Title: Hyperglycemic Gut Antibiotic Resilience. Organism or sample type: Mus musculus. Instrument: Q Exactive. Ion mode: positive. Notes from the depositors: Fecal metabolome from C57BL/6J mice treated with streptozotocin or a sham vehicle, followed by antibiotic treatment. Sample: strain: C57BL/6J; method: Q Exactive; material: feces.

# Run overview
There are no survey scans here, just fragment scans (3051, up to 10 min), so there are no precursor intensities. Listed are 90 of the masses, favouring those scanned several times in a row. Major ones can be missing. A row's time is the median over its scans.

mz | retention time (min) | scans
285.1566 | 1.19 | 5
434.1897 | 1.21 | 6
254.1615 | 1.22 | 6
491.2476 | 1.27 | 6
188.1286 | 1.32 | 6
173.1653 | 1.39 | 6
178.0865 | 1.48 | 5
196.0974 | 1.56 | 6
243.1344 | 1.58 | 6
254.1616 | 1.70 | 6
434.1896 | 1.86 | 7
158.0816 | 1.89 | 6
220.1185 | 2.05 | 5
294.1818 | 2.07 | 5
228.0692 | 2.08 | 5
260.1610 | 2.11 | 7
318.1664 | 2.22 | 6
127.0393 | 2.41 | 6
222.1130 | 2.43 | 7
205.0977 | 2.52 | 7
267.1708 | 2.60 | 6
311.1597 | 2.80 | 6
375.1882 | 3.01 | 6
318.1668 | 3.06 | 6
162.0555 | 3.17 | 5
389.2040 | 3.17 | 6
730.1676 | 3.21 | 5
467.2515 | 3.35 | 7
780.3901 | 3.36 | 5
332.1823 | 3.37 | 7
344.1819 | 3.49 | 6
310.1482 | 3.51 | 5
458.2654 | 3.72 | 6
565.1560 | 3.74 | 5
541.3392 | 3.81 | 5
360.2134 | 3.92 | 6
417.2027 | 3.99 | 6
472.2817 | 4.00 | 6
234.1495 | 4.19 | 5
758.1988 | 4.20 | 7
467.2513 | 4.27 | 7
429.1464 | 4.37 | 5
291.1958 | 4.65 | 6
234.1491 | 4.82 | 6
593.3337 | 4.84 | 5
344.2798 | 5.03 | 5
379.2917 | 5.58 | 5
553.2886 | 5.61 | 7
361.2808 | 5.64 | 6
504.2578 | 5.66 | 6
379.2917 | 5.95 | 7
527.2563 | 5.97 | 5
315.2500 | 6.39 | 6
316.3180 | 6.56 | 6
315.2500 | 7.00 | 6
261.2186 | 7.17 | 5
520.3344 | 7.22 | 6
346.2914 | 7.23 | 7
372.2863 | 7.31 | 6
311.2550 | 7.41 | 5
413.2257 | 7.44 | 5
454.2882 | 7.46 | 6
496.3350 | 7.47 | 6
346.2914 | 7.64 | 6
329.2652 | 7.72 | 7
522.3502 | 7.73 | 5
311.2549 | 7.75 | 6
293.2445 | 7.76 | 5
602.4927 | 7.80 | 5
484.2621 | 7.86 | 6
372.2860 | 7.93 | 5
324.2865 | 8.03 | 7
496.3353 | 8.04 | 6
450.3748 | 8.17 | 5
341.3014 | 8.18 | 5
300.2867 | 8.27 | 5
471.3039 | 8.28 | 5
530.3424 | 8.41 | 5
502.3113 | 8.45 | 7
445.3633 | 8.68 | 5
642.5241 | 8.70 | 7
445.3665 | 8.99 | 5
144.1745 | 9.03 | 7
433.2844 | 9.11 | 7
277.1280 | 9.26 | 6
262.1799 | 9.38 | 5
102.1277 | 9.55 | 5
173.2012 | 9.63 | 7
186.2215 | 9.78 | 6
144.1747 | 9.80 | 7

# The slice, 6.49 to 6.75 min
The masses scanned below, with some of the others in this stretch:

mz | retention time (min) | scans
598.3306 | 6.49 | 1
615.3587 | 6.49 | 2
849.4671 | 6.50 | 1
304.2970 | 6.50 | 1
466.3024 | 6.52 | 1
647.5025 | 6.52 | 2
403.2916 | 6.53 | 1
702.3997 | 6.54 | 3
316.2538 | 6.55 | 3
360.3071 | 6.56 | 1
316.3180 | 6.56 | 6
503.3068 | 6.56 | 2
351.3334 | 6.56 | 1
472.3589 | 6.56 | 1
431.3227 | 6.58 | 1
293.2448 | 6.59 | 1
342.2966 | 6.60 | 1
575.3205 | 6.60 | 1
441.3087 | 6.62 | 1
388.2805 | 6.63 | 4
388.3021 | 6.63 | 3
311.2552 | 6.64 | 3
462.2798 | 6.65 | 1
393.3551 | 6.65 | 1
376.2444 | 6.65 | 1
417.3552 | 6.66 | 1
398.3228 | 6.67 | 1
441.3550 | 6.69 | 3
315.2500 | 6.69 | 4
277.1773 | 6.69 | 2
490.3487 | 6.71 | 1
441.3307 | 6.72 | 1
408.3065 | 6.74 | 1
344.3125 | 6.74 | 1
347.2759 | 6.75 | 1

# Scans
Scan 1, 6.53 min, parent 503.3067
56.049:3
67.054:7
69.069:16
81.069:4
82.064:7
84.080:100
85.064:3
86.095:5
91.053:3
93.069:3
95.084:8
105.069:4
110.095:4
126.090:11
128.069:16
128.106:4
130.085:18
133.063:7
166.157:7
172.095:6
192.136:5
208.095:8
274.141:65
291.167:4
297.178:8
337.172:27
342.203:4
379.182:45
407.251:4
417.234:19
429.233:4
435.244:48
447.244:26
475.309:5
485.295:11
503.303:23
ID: Tentative composition C28H43N2O6+. Confidence 0.81.
Peak assignments: 67.054 C5H7+ | 69.069 C5H9+ | 82.064 C5H8N+ | 84.080 C5H10N+ | 86.095 C5H12N+ | 95.084 C7H11+ | 105.069 C8H9+ | 110.095 C7H12N+ | 126.090 C7H12NO+ | 128.069 C6H10NO2+ | 128.106 C7H14NO+ | 130.085 C6H12NO2+ | 133.063 C9H9O+ | 166.157 C11H20N+ | 172.095 C8H14NO3+ | 208.095 C11H14NO3+ | 297.178 C15H25N2O4+ | 337.172 C17H25N2O5+ | 379.182 C19H27N2O6+ | 407.251 C22H35N2O5+ (C6H8O lost) | 417.234 C23H33N2O5+ (C5H10O lost) | 429.233 C24H33N2O5+ (C4H10O lost) | 435.244 C23H35N2O6+ (C5H8 lost) | 447.244 C24H35N2O6+ (C4H8 lost)

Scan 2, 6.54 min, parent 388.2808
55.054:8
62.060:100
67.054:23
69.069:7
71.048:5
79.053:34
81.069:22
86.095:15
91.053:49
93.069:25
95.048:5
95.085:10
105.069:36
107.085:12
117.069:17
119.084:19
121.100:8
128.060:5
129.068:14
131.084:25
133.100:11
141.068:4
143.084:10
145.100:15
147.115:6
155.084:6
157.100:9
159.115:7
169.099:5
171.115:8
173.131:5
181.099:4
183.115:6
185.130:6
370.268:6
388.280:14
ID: A weak lead: NAE 22:6;O, C24H37NO3, [M+H]+. Confidence 0.56.
Peak assignments: 55.054 C4H7+ | 62.060 C2H8NO+ | 67.054 C5H7+ | 69.069 C5H9+ | 71.048 C4H7O+ | 79.053 C6H7+ | 81.069 C6H9+ | 86.095 C5H12N+ | 91.053 C7H7+ | 93.069 C7H9+ | 95.048 C6H7O+ | 95.085 C7H11+ | 105.069 C8H9+ | 107.085 C8H11+ | 117.069 C9H9+ | 119.084 C9H11+ | 121.100 C9H13+ | 129.068 C10H9+ | 131.084 C10H11+ | 133.100 C10H13+ | 141.068 C11H9+ | 143.084 C11H11+ | 145.100 C11H13+ | 147.115 C11H15+ | 155.084 C12H11+ | 157.100 C12H13+ | 159.115 C12H15+ | 169.099 C13H13+ | 171.115 C13H15+ | 173.131 C13H17+ | 181.099 C14H13+ | 185.130 C14H17+ | 388.280 C24H38NO3+ (precursor)

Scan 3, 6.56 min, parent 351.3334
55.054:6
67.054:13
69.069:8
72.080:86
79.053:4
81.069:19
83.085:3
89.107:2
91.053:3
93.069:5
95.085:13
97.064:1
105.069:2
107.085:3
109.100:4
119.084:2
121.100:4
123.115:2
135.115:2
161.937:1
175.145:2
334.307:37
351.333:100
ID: Likely formula C22H42N2O ([M+H]+, ion C22H43N2O+). A better scan would help confirm this. Confidence 0.71.
Peak assignments: 55.054 C4H7+ | 67.054 C5H7+ | 69.069 C5H9+ | 72.080 C4H10N+ | 79.053 C6H7+ | 81.069 C6H9+ | 93.069 C7H9+ | 95.085 C7H11+ | 107.085 C8H11+ | 109.100 C8H13+ | 121.100 C9H13+ | 334.307 C22H40NO+ (NH3 lost) | 351.333 C22H43N2O+ (precursor)

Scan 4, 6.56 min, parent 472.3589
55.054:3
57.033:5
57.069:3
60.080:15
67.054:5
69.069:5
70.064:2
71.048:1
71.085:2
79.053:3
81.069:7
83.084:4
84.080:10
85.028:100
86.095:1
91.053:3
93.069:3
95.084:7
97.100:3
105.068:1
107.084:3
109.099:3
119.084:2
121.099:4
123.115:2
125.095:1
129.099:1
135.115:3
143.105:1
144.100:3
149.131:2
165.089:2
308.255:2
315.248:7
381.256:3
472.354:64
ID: Small ions: 84.080 C5H10N+, 60.080 C3H10N+. Tentative formulas, best first: C26H50NO6+ 0.11.

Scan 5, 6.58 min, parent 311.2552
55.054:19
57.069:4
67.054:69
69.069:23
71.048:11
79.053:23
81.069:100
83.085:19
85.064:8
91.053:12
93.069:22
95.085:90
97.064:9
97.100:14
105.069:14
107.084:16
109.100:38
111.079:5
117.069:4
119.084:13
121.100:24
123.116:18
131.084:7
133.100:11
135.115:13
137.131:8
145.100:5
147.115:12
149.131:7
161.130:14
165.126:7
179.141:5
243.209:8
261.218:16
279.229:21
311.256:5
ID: The ion is C19H35O3+. A better scan would help confirm this. Confidence 0.91.
Peak assignments: 55.054 C4H7+ | 57.069 C4H9+ | 67.054 C5H7+ | 69.069 C5H9+ | 71.048 C4H7O+ | 79.053 C6H7+ | 81.069 C6H9+ | 83.085 C6H11+ | 85.064 C5H9O+ | 91.053 C7H7+ | 93.069 C7H9+ | 95.085 C7H11+ | 97.064 C6H9O+ | 97.100 C7H13+ | 105.069 C8H9+ | 107.084 C8H11+ | 109.100 C8H13+ | 111.079 C7H11O+ | 119.084 C9H11+ | 121.100 C9H13+ | 123.116 C9H15+ | 131.084 C10H11+ | 133.100 C10H13+ | 135.115 C10H15+ | 137.131 C10H17+ | 145.100 C11H13+ | 147.115 C11H15+ | 149.131 C11H17+ | 165.126 C11H17O+ | 179.141 C12H19O+ | 243.209 C18H27+ | 279.229 C18H31O2+ (CH4O lost) | 311.256 C19H35O3+ (precursor)

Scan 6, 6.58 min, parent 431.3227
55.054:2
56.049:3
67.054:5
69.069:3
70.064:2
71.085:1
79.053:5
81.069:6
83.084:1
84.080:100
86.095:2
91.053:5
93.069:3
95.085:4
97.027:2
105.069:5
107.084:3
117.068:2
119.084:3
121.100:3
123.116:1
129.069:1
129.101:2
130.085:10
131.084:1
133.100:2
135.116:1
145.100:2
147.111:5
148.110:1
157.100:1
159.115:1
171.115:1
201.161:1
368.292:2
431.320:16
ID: Likely formula C26H42N2O3 ([M+H]+, ion C26H43N2O3+). Confidence 0.87. Class: Carboxylic acids and derivatives. A better scan would help confirm this.
Peak assignments: 67.054 C5H7+ | 79.053 C6H7+ | 81.069 C6H9+ | 84.080 C5H10N+ | 91.053 C7H7+ | 105.069 C8H9+ | 130.085 C6H12NO2+ | 147.111 C6H15N2O2+

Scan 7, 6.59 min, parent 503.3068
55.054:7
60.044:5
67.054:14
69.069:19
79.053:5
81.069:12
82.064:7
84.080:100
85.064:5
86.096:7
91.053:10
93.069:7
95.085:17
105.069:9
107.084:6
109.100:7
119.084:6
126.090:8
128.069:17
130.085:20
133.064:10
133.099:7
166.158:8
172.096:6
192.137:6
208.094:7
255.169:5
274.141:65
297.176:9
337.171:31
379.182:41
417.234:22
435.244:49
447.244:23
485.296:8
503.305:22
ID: Tentative composition C28H43N2O6+. Confidence 0.81.
Peak assignments: 55.054 C4H7+ | 60.044 C2H6NO+ | 67.054 C5H7+ | 69.069 C5H9+ | 79.053 C6H7+ | 81.069 C6H9+ | 82.064 C5H8N+ | 84.080 C5H10N+ | 85.064 C5H9O+ | 86.096 C5H12N+ | 91.053 C7H7+ | 93.069 C7H9+ | 95.085 C7H11+ | 105.069 C8H9+ | 107.084 C8H11+ | 109.100 C8H13+ | 119.084 C9H11+ | 126.090 C7H12NO+ | 128.069 C6H10NO2+ | 130.085 C6H12NO2+ | 133.064 C9H9O+ | 133.099 C10H13+ | 166.158 C11H20N+ | 172.096 C8H14NO3+ | 192.137 C12H18NO+ | 255.169 C13H23N2O3+ | 379.182 C19H27N2O6+ | 417.234 C23H33N2O5+ (C5H10O lost) | 435.244 C23H35N2O6+ (C5H8 lost) | 447.244 C24H35N2O6+ (C4H8 lost) | 485.296 C28H41N2O5+ (H2O lost)

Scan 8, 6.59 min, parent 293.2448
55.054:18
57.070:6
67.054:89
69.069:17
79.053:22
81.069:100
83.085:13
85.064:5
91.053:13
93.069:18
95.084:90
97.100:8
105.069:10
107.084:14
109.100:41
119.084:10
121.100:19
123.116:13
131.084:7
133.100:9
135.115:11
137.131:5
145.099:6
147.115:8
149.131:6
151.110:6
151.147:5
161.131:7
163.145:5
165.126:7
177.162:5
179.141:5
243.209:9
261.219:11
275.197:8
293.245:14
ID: A weak lead: FA 18:3 methyl ester, C19H32O2, [M+H]+. A better scan would help confirm this. Confidence 0.70.
Peak assignments: 55.054 C4H7+ | 57.070 C4H9+ | 67.054 C5H7+ | 69.069 C5H9+ | 79.053 C6H7+ | 81.069 C6H9+ | 83.085 C6H11+ | 85.064 C5H9O+ | 91.053 C7H7+ | 93.069 C7H9+ | 95.084 C7H11+ | 97.100 C7H13+ | 105.069 C8H9+ | 107.084 C8H11+ | 109.100 C8H13+ | 119.084 C9H11+ | 121.100 C9H13+ | 123.116 C9H15+ | 131.084 C10H11+ | 133.100 C10H13+ | 135.115 C10H15+ | 137.131 C10H17+ | 147.115 C11H15+ | 149.131 C11H17+ | 151.110 C10H15O+ | 151.147 C11H19+ | 161.131 C12H17+ | 165.126 C11H17O+ | 177.162 C13H21+ | 179.141 C12H19O+ | 243.209 C18H27+ | 261.219 C18H29O+ (CH4O lost) | 293.245 C19H33O2+ (precursor)

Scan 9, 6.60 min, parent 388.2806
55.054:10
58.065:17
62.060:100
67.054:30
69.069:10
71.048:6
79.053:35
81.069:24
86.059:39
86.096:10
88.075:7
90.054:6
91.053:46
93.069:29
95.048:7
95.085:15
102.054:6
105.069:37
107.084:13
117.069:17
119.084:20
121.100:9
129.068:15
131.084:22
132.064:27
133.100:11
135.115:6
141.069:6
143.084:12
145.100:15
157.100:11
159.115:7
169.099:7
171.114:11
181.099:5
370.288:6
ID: A weak lead: NAE 22:6;O, C24H37NO3, [M+H]+. Confidence 0.56.
Peak assignments: 55.054 C4H7+ | 58.065 C3H8N+ | 62.060 C2H8NO+ | 67.054 C5H7+ | 69.069 C5H9+ | 71.048 C4H7O+ | 79.053 C6H7+ | 81.069 C6H9+ | 86.059 C4H8NO+ | 86.096 C5H12N+ | 88.075 C4H10NO+ | 90.054 C3H8NO2+ | 91.053 C7H7+ | 93.069 C7H9+ | 95.048 C6H7O+ | 95.085 C7H11+ | 102.054 C4H8NO2+ | 105.069 C8H9+ | 107.084 C8H11+ | 117.069 C9H9+ | 119.084 C9H11+ | 121.100 C9H13+ | 129.068 C10H9+ | 131.084 C10H11+ | 132.064 C5H10NO3+ | 133.100 C10H13+ | 135.115 C10H15+ | 141.069 C11H9+ | 143.084 C11H11+ | 145.100 C11H13+ | 157.100 C12H13+ | 159.115 C12H15+

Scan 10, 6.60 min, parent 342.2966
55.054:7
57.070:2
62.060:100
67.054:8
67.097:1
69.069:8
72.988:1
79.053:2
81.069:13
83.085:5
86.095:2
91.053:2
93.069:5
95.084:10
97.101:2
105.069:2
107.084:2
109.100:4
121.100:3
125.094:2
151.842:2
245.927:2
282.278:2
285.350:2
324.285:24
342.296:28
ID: Likely formula C20H39NO3 ([M+H]+, ion C20H40NO3+). Confidence 0.95. Class: Organonitrogen compounds.
Peak assignments: 55.054 C4H7+ | 62.060 C2H8NO+ | 67.054 C5H7+ | 69.069 C5H9+ | 81.069 C6H9+ | 83.085 C6H11+ | 93.069 C7H9+ | 95.084 C7H11+

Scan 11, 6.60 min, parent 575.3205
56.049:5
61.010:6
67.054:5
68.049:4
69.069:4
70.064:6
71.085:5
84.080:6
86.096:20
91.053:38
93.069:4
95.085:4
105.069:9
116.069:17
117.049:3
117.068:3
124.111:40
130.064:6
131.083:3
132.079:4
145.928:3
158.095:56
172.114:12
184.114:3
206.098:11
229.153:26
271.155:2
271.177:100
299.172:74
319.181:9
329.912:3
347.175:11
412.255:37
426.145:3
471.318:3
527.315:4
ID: Tentative composition C33H43N4O5+. This ion alone may not settle the call. Confidence 0.76.
Peak assignments: 56.049 C3H6N+ | 67.054 C5H7+ | 68.049 C4H6N+ | 69.069 C5H9+ | 70.064 C4H8N+ | 71.085 C5H11+ | 84.080 C5H10N+ | 86.096 C5H12N+ | 91.053 C7H7+ | 105.069 C8H9+ | 124.111 C8H14N+ | 130.064 C9H8N+ | 132.079 C9H10N+ | 158.095 C11H12N+ | 172.114 C12H14N+ | 206.098 C15H12N+ | 229.153 C11H21N2O3+ | 319.181 C21H23N2O+ | 347.175 C22H23N2O2+ | 412.255 C24H34N3O3+

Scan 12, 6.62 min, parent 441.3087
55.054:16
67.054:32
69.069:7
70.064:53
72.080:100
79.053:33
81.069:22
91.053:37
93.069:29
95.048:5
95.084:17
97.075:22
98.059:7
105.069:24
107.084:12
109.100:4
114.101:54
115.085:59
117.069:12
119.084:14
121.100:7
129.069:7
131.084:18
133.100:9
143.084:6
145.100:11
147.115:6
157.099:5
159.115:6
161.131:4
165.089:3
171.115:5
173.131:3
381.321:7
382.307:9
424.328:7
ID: Small ions: 115.085 C5H11N2O+, 72.080 C4H10N+, 70.064 C4H8N+, 69.069 C5H9+, 55.054 C4H7+. Possible markers: 70.064 (proline immonium).

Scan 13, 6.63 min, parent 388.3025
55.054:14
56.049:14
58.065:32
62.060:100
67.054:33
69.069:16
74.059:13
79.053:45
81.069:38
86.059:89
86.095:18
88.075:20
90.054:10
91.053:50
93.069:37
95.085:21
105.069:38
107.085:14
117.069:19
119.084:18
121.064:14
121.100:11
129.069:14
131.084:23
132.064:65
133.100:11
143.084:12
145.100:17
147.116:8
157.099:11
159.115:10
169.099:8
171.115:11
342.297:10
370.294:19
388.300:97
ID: Mass differences fit H2O to 370.294, CH2O2 to 342.297. Tentative formulas, best first: C21H42NO5+ 0.83. Top candidate: [M+H]+ of C21H41NO5. Under C21H42NO5+: fragment formulas: 370.294 C21H40NO4+, 342.297 C20H40NO3+, 171.115 C13H15+, 169.099 C13H13+, 159.115 C12H15+, 157.099 C12H13+, 147.116 C11H15+, 145.100 C11H13+, 143.084 C11H11+, 133.100 C10H13+, 132.064 C5H10NO3+, 131.084 C10H11+, 129.069 C10H9+, 121.100 C9H13+, 121.064 C8H9O+, 119.084 C9H11+, 117.069 C9H9+, 107.085 C8H11+, 105.069 C8H9+, 95.085 C7H11+, 93.069 C7H9+, 91.053 C7H7+, 90.054 C3H8NO2+, 88.075 C4H10NO+, 86.095 C5H12N+, 86.059 C4H8NO+, 81.069 C6H9+, 79.053 C6H7+, 74.059 C3H8NO+, 69.069 C5H9+, 67.054 C5H7+, 62.060 C2H8NO+, 58.065 C3H8N+, 56.049 C3H6N+, 55.054 C4H7+.

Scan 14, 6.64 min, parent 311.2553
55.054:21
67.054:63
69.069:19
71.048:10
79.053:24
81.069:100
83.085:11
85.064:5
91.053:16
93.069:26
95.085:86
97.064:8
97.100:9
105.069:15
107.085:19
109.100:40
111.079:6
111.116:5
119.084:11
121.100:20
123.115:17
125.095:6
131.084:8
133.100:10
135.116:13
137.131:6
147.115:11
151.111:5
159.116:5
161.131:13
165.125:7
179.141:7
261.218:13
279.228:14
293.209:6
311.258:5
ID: The ion is C19H35O3+. A better scan would help confirm this. Confidence 0.92.
Peak assignments: 55.054 C4H7+ | 67.054 C5H7+ | 69.069 C5H9+ | 71.048 C4H7O+ | 79.053 C6H7+ | 81.069 C6H9+ | 83.085 C6H11+ | 85.064 C5H9O+ | 91.053 C7H7+ | 93.069 C7H9+ | 95.085 C7H11+ | 97.064 C6H9O+ | 97.100 C7H13+ | 105.069 C8H9+ | 107.085 C8H11+ | 109.100 C8H13+ | 111.079 C7H11O+ | 111.116 C8H15+ | 119.084 C9H11+ | 121.100 C9H13+ | 123.115 C9H15+ | 125.095 C8H13O+ | 131.084 C10H11+ | 133.100 C10H13+ | 135.116 C10H15+ | 137.131 C10H17+ | 147.115 C11H15+ | 151.111 C10H15O+ | 159.116 C12H15+ | 161.131 C12H17+ | 179.141 C12H19O+ | 311.258 C19H35O3+ (precursor)

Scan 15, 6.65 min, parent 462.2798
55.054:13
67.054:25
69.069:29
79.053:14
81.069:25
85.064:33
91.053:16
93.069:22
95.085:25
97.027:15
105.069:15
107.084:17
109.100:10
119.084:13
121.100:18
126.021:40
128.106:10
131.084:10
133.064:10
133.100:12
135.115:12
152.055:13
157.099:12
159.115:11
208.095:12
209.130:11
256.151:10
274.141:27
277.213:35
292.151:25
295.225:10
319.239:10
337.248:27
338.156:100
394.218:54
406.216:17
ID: Mass differences fit C4H8 to 406.216, C5H8 to 394.218. Small ions: 69.069 C5H9+, 55.054 C4H7+. Tentative formulas, best first: C25H40N3O3S+ 0.10.

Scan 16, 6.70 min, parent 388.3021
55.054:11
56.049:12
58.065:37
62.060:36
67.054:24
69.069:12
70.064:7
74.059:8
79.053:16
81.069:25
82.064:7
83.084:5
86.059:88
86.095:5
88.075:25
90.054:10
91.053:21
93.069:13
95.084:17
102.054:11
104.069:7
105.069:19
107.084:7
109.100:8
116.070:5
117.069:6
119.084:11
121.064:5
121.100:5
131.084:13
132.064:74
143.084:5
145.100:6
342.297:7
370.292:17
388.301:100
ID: Tentative composition C21H42NO5+. Confidence 0.59.
Peak assignments: 55.054 C4H7+ | 56.049 C3H6N+ | 58.065 C3H8N+ | 62.060 C2H8NO+ | 67.054 C5H7+ | 69.069 C5H9+ | 70.064 C4H8N+ | 74.059 C3H8NO+ | 79.053 C6H7+ | 81.069 C6H9+ | 82.064 C5H8N+ | 83.084 C6H11+ | 86.059 C4H8NO+ | 86.095 C5H12N+ | 88.075 C4H10NO+ | 90.054 C3H8NO2+ | 91.053 C7H7+ | 93.069 C7H9+ | 95.084 C7H11+ | 102.054 C4H8NO2+ | 104.069 C4H10NO2+ | 105.069 C8H9+ | 107.084 C8H11+ | 109.100 C8H13+ | 116.070 C5H10NO2+ | 117.069 C9H9+ | 119.084 C9H11+ | 121.064 C8H9O+ | 121.100 C9H13+ | 131.084 C10H11+ | 132.064 C5H10NO3+ | 143.084 C11H11+ | 145.100 C11H13+ | 342.297 C20H40NO3+ (CH2O2 lost) | 370.292 C21H40NO4+ (H2O lost)
Candidates for C21H41NO5 [M+H]+, with the chance of each: Mycestericin F, CCCCCCC(=O)CCCCCCCCCCC(O)C(N)(CO)C(=O)O (0.17) | other (0.83)

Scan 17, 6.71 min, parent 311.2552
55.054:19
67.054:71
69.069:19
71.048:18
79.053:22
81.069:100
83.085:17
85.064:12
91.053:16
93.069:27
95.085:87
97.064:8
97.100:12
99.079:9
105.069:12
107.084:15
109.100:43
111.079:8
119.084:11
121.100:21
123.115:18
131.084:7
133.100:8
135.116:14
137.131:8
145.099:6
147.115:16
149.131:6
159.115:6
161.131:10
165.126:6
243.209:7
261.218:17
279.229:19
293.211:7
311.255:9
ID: The ion is C19H35O3+. A better scan would help confirm this. Confidence 0.97.
Peak assignments: 55.054 C4H7+ | 67.054 C5H7+ | 69.069 C5H9+ | 71.048 C4H7O+ | 79.053 C6H7+ | 81.069 C6H9+ | 83.085 C6H11+ | 85.064 C5H9O+ | 91.053 C7H7+ | 93.069 C7H9+ | 95.085 C7H11+ | 97.064 C6H9O+ | 97.100 C7H13+ | 99.079 C6H11O+ | 105.069 C8H9+ | 107.084 C8H11+ | 109.100 C8H13+ | 111.079 C7H11O+ | 119.084 C9H11+ | 121.100 C9H13+ | 123.115 C9H15+ | 131.084 C10H11+ | 133.100 C10H13+ | 135.116 C10H15+ | 137.131 C10H17+ | 145.099 C11H13+ | 147.115 C11H15+ | 149.131 C11H17+ | 159.115 C12H15+ | 161.131 C12H17+ | 165.126 C11H17O+ | 243.209 C18H27+ | 261.218 C18H29O+ | 279.229 C18H31O2+ (CH4O lost) | 311.255 C19H35O3+ (precursor)

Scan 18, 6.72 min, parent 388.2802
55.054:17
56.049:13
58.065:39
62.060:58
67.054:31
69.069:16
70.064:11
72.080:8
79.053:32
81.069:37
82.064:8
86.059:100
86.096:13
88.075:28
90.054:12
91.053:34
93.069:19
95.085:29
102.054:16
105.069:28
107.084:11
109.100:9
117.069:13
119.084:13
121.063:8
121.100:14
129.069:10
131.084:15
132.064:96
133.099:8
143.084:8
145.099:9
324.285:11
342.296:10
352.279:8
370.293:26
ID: The ion is C24H38NO3+. Confidence 0.92.
Peak assignments: 55.054 C4H7+ | 56.049 C3H6N+ | 58.065 C3H8N+ | 62.060 C2H8NO+ | 67.054 C5H7+ | 69.069 C5H9+ | 70.064 C4H8N+ | 72.080 C4H10N+ | 79.053 C6H7+ | 81.069 C6H9+ | 82.064 C5H8N+ | 86.059 C4H8NO+ | 86.096 C5H12N+ | 88.075 C4H10NO+ | 90.054 C3H8NO2+ | 91.053 C7H7+ | 93.069 C7H9+ | 95.085 C7H11+ | 102.054 C4H8NO2+ | 105.069 C8H9+ | 107.084 C8H11+ | 109.100 C8H13+ | 117.069 C9H9+ | 119.084 C9H11+ | 121.063 C8H9O+ | 121.100 C9H13+ | 129.069 C10H9+ | 131.084 C10H11+ | 132.064 C5H10NO3+ | 133.099 C10H13+ | 143.084 C11H11+ | 145.099 C11H13+

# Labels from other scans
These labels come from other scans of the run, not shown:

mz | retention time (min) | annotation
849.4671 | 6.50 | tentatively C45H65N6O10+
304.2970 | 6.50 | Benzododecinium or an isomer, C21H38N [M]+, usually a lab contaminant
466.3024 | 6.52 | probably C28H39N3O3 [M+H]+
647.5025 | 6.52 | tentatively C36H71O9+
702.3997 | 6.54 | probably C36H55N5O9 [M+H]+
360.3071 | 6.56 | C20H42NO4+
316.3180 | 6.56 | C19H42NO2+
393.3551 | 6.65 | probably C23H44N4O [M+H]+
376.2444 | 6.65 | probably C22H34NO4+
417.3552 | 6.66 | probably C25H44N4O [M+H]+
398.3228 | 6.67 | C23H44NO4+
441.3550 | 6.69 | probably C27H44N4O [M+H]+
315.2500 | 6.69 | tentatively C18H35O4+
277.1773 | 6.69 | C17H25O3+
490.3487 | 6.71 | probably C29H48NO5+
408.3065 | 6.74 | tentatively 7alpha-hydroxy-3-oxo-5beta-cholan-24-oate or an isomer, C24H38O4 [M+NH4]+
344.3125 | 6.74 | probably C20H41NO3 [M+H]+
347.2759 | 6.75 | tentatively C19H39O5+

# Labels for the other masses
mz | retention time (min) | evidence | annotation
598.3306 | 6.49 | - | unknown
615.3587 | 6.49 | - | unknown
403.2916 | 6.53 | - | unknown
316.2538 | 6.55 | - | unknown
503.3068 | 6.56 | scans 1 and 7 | tentatively C28H43N2O6+
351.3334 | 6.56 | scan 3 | probably C22H42N2O [M+H]+
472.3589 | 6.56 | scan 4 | unknown
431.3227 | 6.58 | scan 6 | probably C26H42N2O3 [M+H]+
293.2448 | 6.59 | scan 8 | tentatively FA 18:3 methyl ester, C19H32O2 [M+H]+
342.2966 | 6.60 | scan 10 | probably C20H39NO3 [M+H]+
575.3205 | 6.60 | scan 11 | tentatively C33H43N4O5+
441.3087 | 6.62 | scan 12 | unknown
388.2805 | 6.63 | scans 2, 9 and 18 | tentatively NAE 22:6;O, C24H37NO3 [M+H]+
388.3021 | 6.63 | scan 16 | tentatively C21H42NO5+
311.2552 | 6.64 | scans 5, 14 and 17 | probably C19H35O3+
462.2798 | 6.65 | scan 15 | unknown
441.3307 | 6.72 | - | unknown